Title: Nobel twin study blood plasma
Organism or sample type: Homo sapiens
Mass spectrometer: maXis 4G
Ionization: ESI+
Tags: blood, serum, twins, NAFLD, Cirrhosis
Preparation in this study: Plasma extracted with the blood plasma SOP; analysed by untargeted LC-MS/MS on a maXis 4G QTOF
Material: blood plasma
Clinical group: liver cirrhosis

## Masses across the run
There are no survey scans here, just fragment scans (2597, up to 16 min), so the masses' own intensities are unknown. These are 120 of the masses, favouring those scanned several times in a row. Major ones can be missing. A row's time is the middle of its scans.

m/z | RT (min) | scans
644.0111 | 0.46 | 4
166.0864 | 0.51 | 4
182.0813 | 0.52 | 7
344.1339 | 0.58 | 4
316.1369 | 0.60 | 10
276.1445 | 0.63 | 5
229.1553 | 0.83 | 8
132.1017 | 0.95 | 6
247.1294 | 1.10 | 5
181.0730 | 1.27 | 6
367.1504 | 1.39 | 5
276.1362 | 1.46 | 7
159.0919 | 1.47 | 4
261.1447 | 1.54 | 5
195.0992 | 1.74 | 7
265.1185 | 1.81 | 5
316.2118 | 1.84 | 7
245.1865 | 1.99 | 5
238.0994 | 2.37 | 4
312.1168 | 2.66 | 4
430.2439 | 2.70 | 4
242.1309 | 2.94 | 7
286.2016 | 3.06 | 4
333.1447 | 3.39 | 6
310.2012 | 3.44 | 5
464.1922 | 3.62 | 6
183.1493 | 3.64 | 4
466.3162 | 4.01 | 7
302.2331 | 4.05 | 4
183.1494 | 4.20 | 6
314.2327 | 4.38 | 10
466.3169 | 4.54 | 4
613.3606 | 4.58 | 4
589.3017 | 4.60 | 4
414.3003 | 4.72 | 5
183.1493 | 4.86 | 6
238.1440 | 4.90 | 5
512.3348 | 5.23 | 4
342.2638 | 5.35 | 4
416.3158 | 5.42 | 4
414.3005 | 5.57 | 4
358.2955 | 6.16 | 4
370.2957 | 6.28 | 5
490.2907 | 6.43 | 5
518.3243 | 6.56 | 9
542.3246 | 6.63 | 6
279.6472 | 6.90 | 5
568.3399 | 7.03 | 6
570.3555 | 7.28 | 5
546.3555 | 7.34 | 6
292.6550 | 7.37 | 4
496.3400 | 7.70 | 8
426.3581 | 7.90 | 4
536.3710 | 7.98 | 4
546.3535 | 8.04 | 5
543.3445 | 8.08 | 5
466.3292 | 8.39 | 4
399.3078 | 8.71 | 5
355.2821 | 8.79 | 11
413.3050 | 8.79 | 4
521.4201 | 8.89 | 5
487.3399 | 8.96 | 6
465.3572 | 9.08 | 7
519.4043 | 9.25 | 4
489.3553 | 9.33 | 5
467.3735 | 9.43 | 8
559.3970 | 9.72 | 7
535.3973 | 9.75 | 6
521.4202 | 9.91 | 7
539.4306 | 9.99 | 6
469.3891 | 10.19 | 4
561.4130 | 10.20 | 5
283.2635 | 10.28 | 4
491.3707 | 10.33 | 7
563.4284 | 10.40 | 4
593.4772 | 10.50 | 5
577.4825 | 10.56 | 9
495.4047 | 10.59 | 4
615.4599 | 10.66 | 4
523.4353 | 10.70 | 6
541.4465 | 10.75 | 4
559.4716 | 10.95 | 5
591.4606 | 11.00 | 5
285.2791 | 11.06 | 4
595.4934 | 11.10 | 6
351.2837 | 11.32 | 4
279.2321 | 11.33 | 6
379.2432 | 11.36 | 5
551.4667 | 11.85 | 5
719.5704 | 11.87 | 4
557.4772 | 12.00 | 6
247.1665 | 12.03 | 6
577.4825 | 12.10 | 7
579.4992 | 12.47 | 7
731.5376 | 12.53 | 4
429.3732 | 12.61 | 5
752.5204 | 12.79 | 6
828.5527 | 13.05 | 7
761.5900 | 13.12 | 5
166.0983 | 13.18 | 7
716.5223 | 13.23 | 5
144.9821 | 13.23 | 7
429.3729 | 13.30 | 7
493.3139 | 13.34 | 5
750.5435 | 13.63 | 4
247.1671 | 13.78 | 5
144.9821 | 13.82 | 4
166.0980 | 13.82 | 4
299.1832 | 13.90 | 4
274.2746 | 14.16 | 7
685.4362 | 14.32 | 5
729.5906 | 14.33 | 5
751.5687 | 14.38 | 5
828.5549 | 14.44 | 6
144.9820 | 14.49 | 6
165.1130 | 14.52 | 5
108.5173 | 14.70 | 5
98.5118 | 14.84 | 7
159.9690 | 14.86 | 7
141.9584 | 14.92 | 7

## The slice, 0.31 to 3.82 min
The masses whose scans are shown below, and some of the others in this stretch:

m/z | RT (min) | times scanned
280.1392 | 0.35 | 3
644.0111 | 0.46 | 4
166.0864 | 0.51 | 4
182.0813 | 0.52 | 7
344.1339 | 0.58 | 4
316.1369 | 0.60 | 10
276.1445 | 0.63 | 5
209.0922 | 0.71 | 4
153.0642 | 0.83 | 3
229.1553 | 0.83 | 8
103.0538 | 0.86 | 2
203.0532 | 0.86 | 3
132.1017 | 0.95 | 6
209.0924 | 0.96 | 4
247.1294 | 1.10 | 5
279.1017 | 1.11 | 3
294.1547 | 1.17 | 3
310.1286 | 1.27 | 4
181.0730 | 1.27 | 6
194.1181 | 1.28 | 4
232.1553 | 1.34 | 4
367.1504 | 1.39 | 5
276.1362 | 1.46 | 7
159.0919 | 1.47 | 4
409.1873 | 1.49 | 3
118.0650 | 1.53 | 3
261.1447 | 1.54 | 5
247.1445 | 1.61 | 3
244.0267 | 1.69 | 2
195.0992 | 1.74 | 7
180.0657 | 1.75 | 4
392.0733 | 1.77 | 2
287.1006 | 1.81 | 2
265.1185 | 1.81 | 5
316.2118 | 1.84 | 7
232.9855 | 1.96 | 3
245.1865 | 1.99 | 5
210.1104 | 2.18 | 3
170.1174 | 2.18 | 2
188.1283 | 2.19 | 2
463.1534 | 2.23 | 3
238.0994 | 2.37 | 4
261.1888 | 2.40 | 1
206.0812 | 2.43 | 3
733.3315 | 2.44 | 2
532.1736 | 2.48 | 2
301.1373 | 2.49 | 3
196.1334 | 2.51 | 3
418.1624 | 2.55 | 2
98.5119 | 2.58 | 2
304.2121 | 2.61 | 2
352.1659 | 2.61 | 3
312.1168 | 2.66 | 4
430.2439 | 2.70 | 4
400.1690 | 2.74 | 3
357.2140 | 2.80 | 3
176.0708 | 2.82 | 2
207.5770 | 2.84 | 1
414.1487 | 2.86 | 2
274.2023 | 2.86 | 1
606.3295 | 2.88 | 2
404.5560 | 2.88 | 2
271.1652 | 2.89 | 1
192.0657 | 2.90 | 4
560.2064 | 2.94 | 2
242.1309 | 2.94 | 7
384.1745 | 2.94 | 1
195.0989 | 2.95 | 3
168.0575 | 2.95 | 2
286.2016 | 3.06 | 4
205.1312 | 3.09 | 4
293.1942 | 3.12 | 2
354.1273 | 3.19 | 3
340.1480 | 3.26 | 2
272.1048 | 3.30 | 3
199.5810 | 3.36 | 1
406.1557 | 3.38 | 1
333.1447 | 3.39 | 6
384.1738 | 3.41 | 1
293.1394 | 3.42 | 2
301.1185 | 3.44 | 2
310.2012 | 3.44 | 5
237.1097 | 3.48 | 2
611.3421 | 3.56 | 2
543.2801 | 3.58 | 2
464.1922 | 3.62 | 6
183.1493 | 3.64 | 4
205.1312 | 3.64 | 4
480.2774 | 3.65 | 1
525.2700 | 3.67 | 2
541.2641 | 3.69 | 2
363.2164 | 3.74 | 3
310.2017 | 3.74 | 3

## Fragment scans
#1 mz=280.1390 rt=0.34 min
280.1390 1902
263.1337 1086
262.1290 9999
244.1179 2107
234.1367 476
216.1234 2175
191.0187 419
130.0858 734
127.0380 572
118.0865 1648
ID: C11H22NO7+; most likely C11H21NO7 as [M+H]+. No structure assigned. (p = 0.96). Likely class: Carboxylic acids and derivatives.
Possible structures for C11H21NO7 [M+H]+ (probability):
- 15% N-(1-Deoxy-1-fructosyl)valine, CC(C)C(NCC1(O)OC(CO)C(O)C1O)C(=O)O
- 8% CC(C)C(NCC(=O)C(O)C(O)C(O)CO)C(=O)O
- 7% N-(1-deoxy-fructopyranos-1-yl)-valine betaine, CC(C)C(NCC1(O)OCC(O)C(O)C1O)C(=O)O
- 70% none of these
Peaks:
- m/z 280.1390 precursor
- m/z 262.1290 C11H20NO6+ (H2O lost)
- m/z 244.1179 C11H18NO5+ (2 H2O lost)
- m/z 216.1234 C10H18NO4+ (CH2O2 + H2O lost)
- m/z 130.0858 C6H12NO2+
- m/z 127.0380 C6H7O3+
- m/z 118.0865 C5H12NO2+

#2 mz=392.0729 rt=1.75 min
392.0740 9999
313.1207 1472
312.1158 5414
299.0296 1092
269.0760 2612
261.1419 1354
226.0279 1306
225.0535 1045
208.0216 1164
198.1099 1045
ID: Precursor loses SO3 to 312.1158.

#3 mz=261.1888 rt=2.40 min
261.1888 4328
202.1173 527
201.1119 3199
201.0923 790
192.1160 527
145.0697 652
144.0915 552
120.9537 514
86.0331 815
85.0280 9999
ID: Tentative composition C13H26NO4+. The selected precursor is its M+1 isotope peak. (p = 0.87)

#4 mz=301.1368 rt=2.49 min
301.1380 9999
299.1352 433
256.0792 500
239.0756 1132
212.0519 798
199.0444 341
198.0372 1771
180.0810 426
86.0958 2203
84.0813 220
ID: C17H21N2OS+; most likely C17H20N2OS as [M+H]+. No structure assigned. (p = 0.83). Likely class: Benzothiazines.
Possible structures for C17H20N2OS [M+H]+ (probability):
- 35% Promethazine sulfoxide, CC(CN1c2ccccc2S(=O)c2ccccc21)N(C)C
- 12% CNCC(C)CN1c2ccccc2[S+]([O-])c2ccccc21
- 10% promazine sulfoxide, CN(C)CCCN1c2ccccc2S(=O)c2ccccc21
- 43% none of these
Peaks:
- m/z 256.0792 C15H14NOS+ (C2H7N lost)
- m/z 239.0756 C15H13NS+•
- m/z 212.0519 C13H10NS+ (C4H11NO lost)
- m/z 199.0444 C12H9NS+•
- m/z 198.0372 C12H8NS+
- m/z 180.0810 C13H10N+
- m/z 86.0958 C5H12N+
- m/z 84.0813 C5H10N+

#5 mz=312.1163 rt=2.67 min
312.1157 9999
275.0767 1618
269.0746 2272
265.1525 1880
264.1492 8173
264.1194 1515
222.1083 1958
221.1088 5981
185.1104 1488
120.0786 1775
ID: Composition C17H18N3OS+; not identified further. A better scan would help confirm this.

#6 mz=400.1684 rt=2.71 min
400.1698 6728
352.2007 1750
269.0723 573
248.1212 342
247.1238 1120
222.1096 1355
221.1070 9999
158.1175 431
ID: Quetiapine Sulfoxide, C21H25N3O3S, [M+H]+, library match (level 2). SMILES [O-][S+]1c2ccccc2N=C(N2CCN(CCOCCO)CC2)c2ccccc21. Class: Organoheterocyclic compounds / Benzothiazepines.
Peaks:
- m/z 400.1698 precursor
- m/z 352.2007 C21H26N3O2+ (OS lost)
- m/z 221.1070 C15H13N2+
- m/z 158.1175 C8H16NO2+

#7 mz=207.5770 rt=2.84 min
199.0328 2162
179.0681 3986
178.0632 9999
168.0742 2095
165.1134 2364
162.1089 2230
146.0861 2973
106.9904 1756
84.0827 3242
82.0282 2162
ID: Not annotated.

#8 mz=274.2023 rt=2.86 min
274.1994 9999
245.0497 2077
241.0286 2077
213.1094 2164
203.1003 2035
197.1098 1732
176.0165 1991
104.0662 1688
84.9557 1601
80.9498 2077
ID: Tentative composition C14H28NO4+. A better scan would help confirm this. Some main peaks are unassigned, so the spectrum may be mixed.

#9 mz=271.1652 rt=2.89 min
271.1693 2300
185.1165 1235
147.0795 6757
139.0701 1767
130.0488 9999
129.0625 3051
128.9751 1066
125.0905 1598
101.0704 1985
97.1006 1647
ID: Composition C13H23N2O4+; not identified further. (p = 0.98). Likely class: Carboxylic acids and derivatives.
Peaks:
- m/z 185.1165 C10H17O3+ (C3H6N2O lost)
- m/z 147.0795 C10H11O+
- m/z 139.0701 C3H11N2O4+
- m/z 130.0488 C5H8NO3+
- m/z 101.0704 C4H9N2O+
- m/z 97.1006 C7H13+

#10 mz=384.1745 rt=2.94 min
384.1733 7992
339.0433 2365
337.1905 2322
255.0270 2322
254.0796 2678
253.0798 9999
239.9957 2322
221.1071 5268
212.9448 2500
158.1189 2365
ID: Tentatively Quetiapine, OCCOCCN1CCN(C2=Nc3ccccc3Sc3ccccc32)CC1 (C21H25N3O2S, [M+H]+).

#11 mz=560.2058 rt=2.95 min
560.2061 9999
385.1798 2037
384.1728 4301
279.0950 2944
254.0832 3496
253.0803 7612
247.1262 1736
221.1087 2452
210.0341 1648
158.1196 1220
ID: C27H34N3O8S+; most likely C27H33N3O8S as [M+H]+. No structure assigned. (p = 0.83). Likely class: Benzothiazepines.
Possible structures for C27H33N3O8S [M+H]+ (probability):
- 22% O=C(O)C1OC(OCCOCCN2CCN(C3=Nc4ccccc4Sc4ccccc43)CC2)C(O)C(O)C1O (in silico)
- 78% none of these
Peaks:
- m/z 560.2061 precursor
- m/z 385.1798 C26H25O3+
- m/z 384.1728 C21H26N3O2S+
- m/z 279.0950 C17H15N2S+
- m/z 247.1262 C14H19N2S+

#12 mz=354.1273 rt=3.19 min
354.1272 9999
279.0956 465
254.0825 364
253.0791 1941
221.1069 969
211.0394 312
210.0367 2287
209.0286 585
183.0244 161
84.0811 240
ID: C19H20N3O2S+; most likely C19H19N3O2S as [M+H]+. No structure assigned. (p = 0.99). Likely class: Benzothiazepines.
Possible structures for C19H19N3O2S [M+H]+ (probability):
- 21% O=C(O)CN1CCN(C2=Nc3ccccc3Sc3ccccc32)CC1 (in silico)
- 79% none of these
Peaks:
- m/z 354.1272 precursor
- m/z 279.0956 C17H15N2S+ (C2H5NO2 lost)
- m/z 253.0791 C15H13N2S+
- m/z 221.1069 C15H13N2+
- m/z 210.0367 C13H8NS+
- m/z 209.0286 C13H7NS+•
- m/z 84.0811 C5H10N+

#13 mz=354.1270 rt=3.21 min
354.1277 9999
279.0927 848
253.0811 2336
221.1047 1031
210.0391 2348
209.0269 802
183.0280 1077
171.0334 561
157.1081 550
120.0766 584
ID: C19H20N3O2S+; most likely C19H19N3O2S as [M+H]+. No structure assigned.

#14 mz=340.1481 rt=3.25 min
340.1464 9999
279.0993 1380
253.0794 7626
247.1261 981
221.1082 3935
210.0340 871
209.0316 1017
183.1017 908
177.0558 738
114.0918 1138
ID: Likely Quetiapine Hydroxy Impurity, OCCN1CCN(C2=Nc3ccccc3Sc3ccccc32)CC1 (C19H21N3OS, [M+H]+). (p = 0.70). Likely class: Benzothiazepines.
Possible structures for C19H21N3OS [M+H]+ (probability):
- 70% Quetiapine Hydroxy Impurity, OCCN1CCN(C2=Nc3ccccc3Sc3ccccc32)CC1
- 30% none of these
Peaks:
- m/z 340.1464 precursor
- m/z 253.0794 C15H13N2S+ (C4H9NO lost)
- m/z 247.1261 C14H19N2S+ (C5H3NO lost)
- m/z 114.0918 C6H12NO+

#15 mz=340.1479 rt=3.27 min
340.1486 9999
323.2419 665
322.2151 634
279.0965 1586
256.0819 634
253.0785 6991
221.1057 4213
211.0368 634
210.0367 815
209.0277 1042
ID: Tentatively Quetiapine Hydroxy Impurity, OCCN1CCN(C2=Nc3ccccc3Sc3ccccc32)CC1 (C19H21N3OS, [M+H]+). (p = 0.69). Likely class: Benzothiazepines.
Possible structures for C19H21N3OS [M+H]+ (probability):
- 69% Quetiapine Hydroxy Impurity, OCCN1CCN(C2=Nc3ccccc3Sc3ccccc32)CC1
- 3% CC[N+]1([O-])CCN(C2=Nc3ccccc3Sc3ccccc32)CC1 (in silico)
- 28% none of these
Peaks:
- m/z 340.1486 precursor
- m/z 253.0785 C15H13N2S+ (C4H9NO lost)
- m/z 210.0367 C13H8NS+

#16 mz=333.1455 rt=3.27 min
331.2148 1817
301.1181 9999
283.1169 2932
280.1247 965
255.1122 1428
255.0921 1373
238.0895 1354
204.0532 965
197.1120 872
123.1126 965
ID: Tentative composition C17H21N2O5+. A better scan would help confirm this. (p = 0.78).
Peaks:
- m/z 301.1181 C16H17N2O4+ (CH4O lost)
- m/z 255.1122 C15H15N2O2+ (C2H6O3 lost)

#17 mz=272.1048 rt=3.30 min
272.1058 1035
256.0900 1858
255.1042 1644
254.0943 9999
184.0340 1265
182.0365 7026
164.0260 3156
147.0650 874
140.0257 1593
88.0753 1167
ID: C13H19ClNO3+; most likely C13H18ClNO3 as [M+H]+. No structure assigned. (p = 0.92).
Peaks:
- m/z 272.1058 precursor
- m/z 254.0943 C13H17ClNO2+ (H2O lost)
- m/z 182.0365 C9H9ClNO+ (C4H10O2 lost)
- m/z 140.0257 C7H7ClN+
- m/z 88.0753 C4H10NO+

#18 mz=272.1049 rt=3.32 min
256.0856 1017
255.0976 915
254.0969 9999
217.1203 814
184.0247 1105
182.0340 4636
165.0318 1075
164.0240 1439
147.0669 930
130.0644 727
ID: Composition C13H19ClNO3+; not identified further. A better scan would help confirm this.

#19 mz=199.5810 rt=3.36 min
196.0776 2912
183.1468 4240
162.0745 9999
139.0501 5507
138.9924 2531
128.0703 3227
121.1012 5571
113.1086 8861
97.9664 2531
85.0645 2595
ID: Not annotated.

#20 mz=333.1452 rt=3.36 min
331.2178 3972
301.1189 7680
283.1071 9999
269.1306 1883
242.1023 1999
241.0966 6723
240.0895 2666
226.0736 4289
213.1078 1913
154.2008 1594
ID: Tentative composition C17H21N2O5+. A better scan would help confirm this.

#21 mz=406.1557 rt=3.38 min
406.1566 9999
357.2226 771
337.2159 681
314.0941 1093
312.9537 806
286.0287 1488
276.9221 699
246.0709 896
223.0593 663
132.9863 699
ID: Composition C21H25N3NaO2S+; not identified further. Another ion of the same compound would help confirm this.

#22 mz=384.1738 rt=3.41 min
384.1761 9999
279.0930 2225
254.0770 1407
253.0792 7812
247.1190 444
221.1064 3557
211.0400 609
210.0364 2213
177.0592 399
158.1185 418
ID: Not annotated.

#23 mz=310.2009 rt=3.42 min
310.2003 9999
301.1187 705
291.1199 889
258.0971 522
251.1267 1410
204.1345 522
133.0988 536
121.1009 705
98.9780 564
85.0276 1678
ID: Tentative composition C17H28NO4+.

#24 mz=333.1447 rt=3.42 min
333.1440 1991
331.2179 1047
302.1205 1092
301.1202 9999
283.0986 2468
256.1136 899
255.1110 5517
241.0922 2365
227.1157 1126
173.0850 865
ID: Tentative composition C17H21N2O5+.

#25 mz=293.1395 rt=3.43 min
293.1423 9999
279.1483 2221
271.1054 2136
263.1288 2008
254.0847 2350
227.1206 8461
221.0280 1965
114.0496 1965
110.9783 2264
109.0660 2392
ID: Reads as calcium adduct ion (CaC10H25N2O5+). A better scan would help confirm this. (p = 0.65)

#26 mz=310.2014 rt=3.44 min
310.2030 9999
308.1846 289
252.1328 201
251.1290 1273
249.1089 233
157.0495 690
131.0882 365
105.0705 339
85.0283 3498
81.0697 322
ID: Low-mass fragments fit 157.0495 C7H9O4+, 85.0283 C4H5O2+, 81.0697 C6H9+.

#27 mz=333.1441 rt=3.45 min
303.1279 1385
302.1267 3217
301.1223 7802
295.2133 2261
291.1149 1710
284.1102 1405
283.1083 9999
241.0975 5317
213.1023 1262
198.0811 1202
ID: Composition C17H21N2O5+; not identified further. A better scan would help confirm this.

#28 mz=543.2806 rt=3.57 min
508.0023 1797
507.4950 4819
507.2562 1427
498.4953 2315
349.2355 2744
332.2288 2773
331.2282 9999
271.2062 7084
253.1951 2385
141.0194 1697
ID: C27H43O11+; most likely C27H42O11 as [M+H]+. No structure assigned.

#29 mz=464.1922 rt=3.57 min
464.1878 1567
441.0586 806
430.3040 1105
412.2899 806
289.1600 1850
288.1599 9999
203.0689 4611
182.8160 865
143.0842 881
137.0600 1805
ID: Tentative composition C23H30NO9+. (p = 0.63).
Peaks:
- m/z 464.1878 precursor
- m/z 288.1599 C17H22NO3+
- m/z 137.0600 C8H9O2+

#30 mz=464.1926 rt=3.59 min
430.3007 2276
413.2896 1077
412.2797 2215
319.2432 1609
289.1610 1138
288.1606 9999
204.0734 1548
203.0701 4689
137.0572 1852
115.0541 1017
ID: Tentative composition C23H30NO9+. A better scan would help confirm this.

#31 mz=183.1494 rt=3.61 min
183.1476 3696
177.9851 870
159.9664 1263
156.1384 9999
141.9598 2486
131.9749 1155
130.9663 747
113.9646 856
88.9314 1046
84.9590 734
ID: C10H19N2O+; most likely C10H18N2O as [M+H]+. No structure assigned. A better scan would help confirm this. (p = 0.86).
Peaks:
- m/z 183.1476 precursor
- m/z 156.1384 C9H18NO+ (HCN lost)

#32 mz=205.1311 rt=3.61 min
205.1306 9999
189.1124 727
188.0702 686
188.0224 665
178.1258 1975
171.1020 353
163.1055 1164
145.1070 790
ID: Comes out with scan 31, and the two masses fit one molecule, C10H18N2O, as [M+H]+ there and [M+Na]+ here. The ion is then C10H18N2NaO+.

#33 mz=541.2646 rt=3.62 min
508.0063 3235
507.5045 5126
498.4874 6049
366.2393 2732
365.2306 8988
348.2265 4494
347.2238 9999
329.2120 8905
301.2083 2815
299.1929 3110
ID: Tentative composition C27H41O11+. A better scan would help confirm this. Some main peaks are unassigned, so the spectrum may be mixed.

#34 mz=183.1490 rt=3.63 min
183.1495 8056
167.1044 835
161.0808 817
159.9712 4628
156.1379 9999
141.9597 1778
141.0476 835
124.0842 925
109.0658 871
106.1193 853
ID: C10H19N2O+; most likely C10H18N2O as [M+H]+. No structure assigned. A better scan would help confirm this. (p = 0.86).
Peaks:
- m/z 183.1495 precursor
- m/z 156.1379 C9H18NO+ (HCN lost)

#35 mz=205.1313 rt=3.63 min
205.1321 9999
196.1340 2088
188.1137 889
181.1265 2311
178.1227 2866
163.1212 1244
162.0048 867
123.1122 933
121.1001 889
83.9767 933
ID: Comes out with scan 31, and the two masses fit one molecule, C10H18N2O, as [M+H]+ there and [M+Na]+ here. The ion is then C10H18N2NaO+.

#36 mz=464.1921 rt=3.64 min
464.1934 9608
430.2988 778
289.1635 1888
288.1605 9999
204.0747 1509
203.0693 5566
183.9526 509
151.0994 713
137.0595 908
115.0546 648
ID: Tentative composition C23H30NO9+. A better scan would help confirm this.

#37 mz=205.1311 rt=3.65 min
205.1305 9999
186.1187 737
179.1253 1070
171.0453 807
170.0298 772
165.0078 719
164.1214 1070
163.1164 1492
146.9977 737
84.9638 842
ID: Comes out with scan 31, and the two masses fit one molecule, C10H18N2O, as [M+H]+ there and [M+Na]+ here. That would make the ion C10H18N2NaO+.

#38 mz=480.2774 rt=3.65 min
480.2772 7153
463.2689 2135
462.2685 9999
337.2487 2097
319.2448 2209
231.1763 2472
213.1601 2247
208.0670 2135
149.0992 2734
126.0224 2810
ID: Tentative composition C26H42NO5S+.

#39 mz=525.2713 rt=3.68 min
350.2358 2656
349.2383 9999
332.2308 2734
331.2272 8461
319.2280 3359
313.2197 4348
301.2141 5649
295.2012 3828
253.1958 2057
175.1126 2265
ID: Tentative composition C27H41O10+. A better scan would help confirm this.

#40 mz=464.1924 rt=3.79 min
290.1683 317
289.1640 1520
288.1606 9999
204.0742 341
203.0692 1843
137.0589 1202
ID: Tentative composition C23H30NO9+. A better scan would help confirm this.

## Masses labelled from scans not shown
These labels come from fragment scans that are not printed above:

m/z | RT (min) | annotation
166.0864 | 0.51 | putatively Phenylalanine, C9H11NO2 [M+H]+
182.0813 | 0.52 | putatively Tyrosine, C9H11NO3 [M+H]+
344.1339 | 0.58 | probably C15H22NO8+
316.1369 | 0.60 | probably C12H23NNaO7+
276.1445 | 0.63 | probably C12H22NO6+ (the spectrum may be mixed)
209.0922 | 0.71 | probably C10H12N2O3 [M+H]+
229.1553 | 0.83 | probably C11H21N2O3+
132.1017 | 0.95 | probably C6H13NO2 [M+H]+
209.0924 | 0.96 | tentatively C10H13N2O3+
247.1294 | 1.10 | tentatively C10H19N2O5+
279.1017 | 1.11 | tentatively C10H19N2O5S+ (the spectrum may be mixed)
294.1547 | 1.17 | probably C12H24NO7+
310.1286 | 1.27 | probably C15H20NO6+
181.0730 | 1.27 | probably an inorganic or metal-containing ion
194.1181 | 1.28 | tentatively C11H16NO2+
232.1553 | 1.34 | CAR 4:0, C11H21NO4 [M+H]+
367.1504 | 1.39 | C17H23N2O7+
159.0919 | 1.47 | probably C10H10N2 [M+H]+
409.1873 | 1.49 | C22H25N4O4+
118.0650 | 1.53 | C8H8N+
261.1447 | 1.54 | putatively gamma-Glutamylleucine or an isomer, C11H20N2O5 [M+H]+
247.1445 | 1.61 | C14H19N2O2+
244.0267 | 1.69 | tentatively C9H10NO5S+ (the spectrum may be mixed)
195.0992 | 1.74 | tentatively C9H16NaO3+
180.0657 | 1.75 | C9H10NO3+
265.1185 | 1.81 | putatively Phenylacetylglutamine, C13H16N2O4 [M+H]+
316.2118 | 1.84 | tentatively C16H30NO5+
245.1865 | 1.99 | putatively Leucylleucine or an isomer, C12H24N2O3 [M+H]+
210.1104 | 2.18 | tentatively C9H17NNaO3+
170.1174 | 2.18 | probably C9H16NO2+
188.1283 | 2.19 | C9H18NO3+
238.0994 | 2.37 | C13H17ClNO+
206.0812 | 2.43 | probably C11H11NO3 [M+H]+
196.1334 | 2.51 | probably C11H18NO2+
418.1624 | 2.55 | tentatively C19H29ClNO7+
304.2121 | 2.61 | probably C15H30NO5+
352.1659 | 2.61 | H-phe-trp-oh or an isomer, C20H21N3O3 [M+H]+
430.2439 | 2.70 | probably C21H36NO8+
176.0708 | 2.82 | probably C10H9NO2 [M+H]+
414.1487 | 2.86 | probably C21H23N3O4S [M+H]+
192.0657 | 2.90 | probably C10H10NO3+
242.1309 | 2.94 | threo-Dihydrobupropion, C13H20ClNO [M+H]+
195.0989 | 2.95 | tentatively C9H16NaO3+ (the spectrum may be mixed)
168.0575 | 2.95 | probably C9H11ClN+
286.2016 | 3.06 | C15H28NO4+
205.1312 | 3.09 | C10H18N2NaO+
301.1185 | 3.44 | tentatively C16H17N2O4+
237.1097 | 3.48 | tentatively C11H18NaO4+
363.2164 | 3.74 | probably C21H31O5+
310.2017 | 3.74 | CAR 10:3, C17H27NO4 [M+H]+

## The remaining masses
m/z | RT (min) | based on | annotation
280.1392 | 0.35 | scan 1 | probably C11H21NO7 [M+H]+
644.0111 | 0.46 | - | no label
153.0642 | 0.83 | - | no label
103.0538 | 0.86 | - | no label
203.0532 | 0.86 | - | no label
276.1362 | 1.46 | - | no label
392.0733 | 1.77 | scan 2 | no label
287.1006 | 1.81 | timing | probably [M+Na]+ of the molecule that gives 265.1185 (putatively Phenylacetylglutamine)
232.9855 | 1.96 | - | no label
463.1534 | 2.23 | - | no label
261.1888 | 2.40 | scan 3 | perhaps an isotope peak of C13H26NO4+
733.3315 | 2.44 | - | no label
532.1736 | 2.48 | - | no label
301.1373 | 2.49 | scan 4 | probably C17H20N2OS [M+H]+
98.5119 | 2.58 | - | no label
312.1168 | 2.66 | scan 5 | probably C17H18N3OS+
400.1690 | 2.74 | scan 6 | putatively Quetiapine Sulfoxide, C21H25N3O3S [M+H]+
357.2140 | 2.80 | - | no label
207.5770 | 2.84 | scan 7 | no label
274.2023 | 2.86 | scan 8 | tentatively C14H28NO4+ (the spectrum may be mixed)
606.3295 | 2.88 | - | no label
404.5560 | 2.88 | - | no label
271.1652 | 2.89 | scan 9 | C13H23N2O4+
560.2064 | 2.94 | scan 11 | probably C27H33N3O8S [M+H]+
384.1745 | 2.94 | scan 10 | tentatively Quetiapine, C21H25N3O2S [M+H]+
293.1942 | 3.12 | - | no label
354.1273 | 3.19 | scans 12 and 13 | probably C19H19N3O2S [M+H]+
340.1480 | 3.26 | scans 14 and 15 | likely Quetiapine Hydroxy Impurity, C19H21N3OS [M+H]+
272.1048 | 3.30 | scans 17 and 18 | probably C13H18ClNO3 [M+H]+
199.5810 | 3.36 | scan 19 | no label
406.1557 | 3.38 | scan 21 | probably C21H25N3NaO2S+
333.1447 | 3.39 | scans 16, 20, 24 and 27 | tentatively C17H21N2O5+
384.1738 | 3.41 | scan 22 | no label
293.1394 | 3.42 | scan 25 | probably a calcium adduct ion
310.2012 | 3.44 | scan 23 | tentatively C17H28NO4+
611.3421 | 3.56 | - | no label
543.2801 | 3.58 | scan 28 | probably C27H42O11 [M+H]+
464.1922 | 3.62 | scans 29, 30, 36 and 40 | tentatively C23H30NO9+
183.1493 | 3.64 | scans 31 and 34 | probably C10H18N2O [M+H]+
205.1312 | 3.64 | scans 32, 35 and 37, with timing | probably [M+Na]+ of the molecule that gives 183.1493 (C10H18N2O)
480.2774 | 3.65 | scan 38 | tentatively C26H42NO5S+
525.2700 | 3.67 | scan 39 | tentatively C27H41O10+
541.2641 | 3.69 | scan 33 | tentatively C27H41O11+ (the spectrum may be mixed)

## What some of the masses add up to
- At 1.81 min, 2 masses probably come from one molecule, putatively Phenylacetylglutamine (C13H16N2O4): 265.1185 [M+H]+ and 287.1006 [M+Na]+.
- At 3.64 min, 2 masses probably come from one molecule, C10H18N2O: 183.1493 [M+H]+ and 205.1312 [M+Na]+.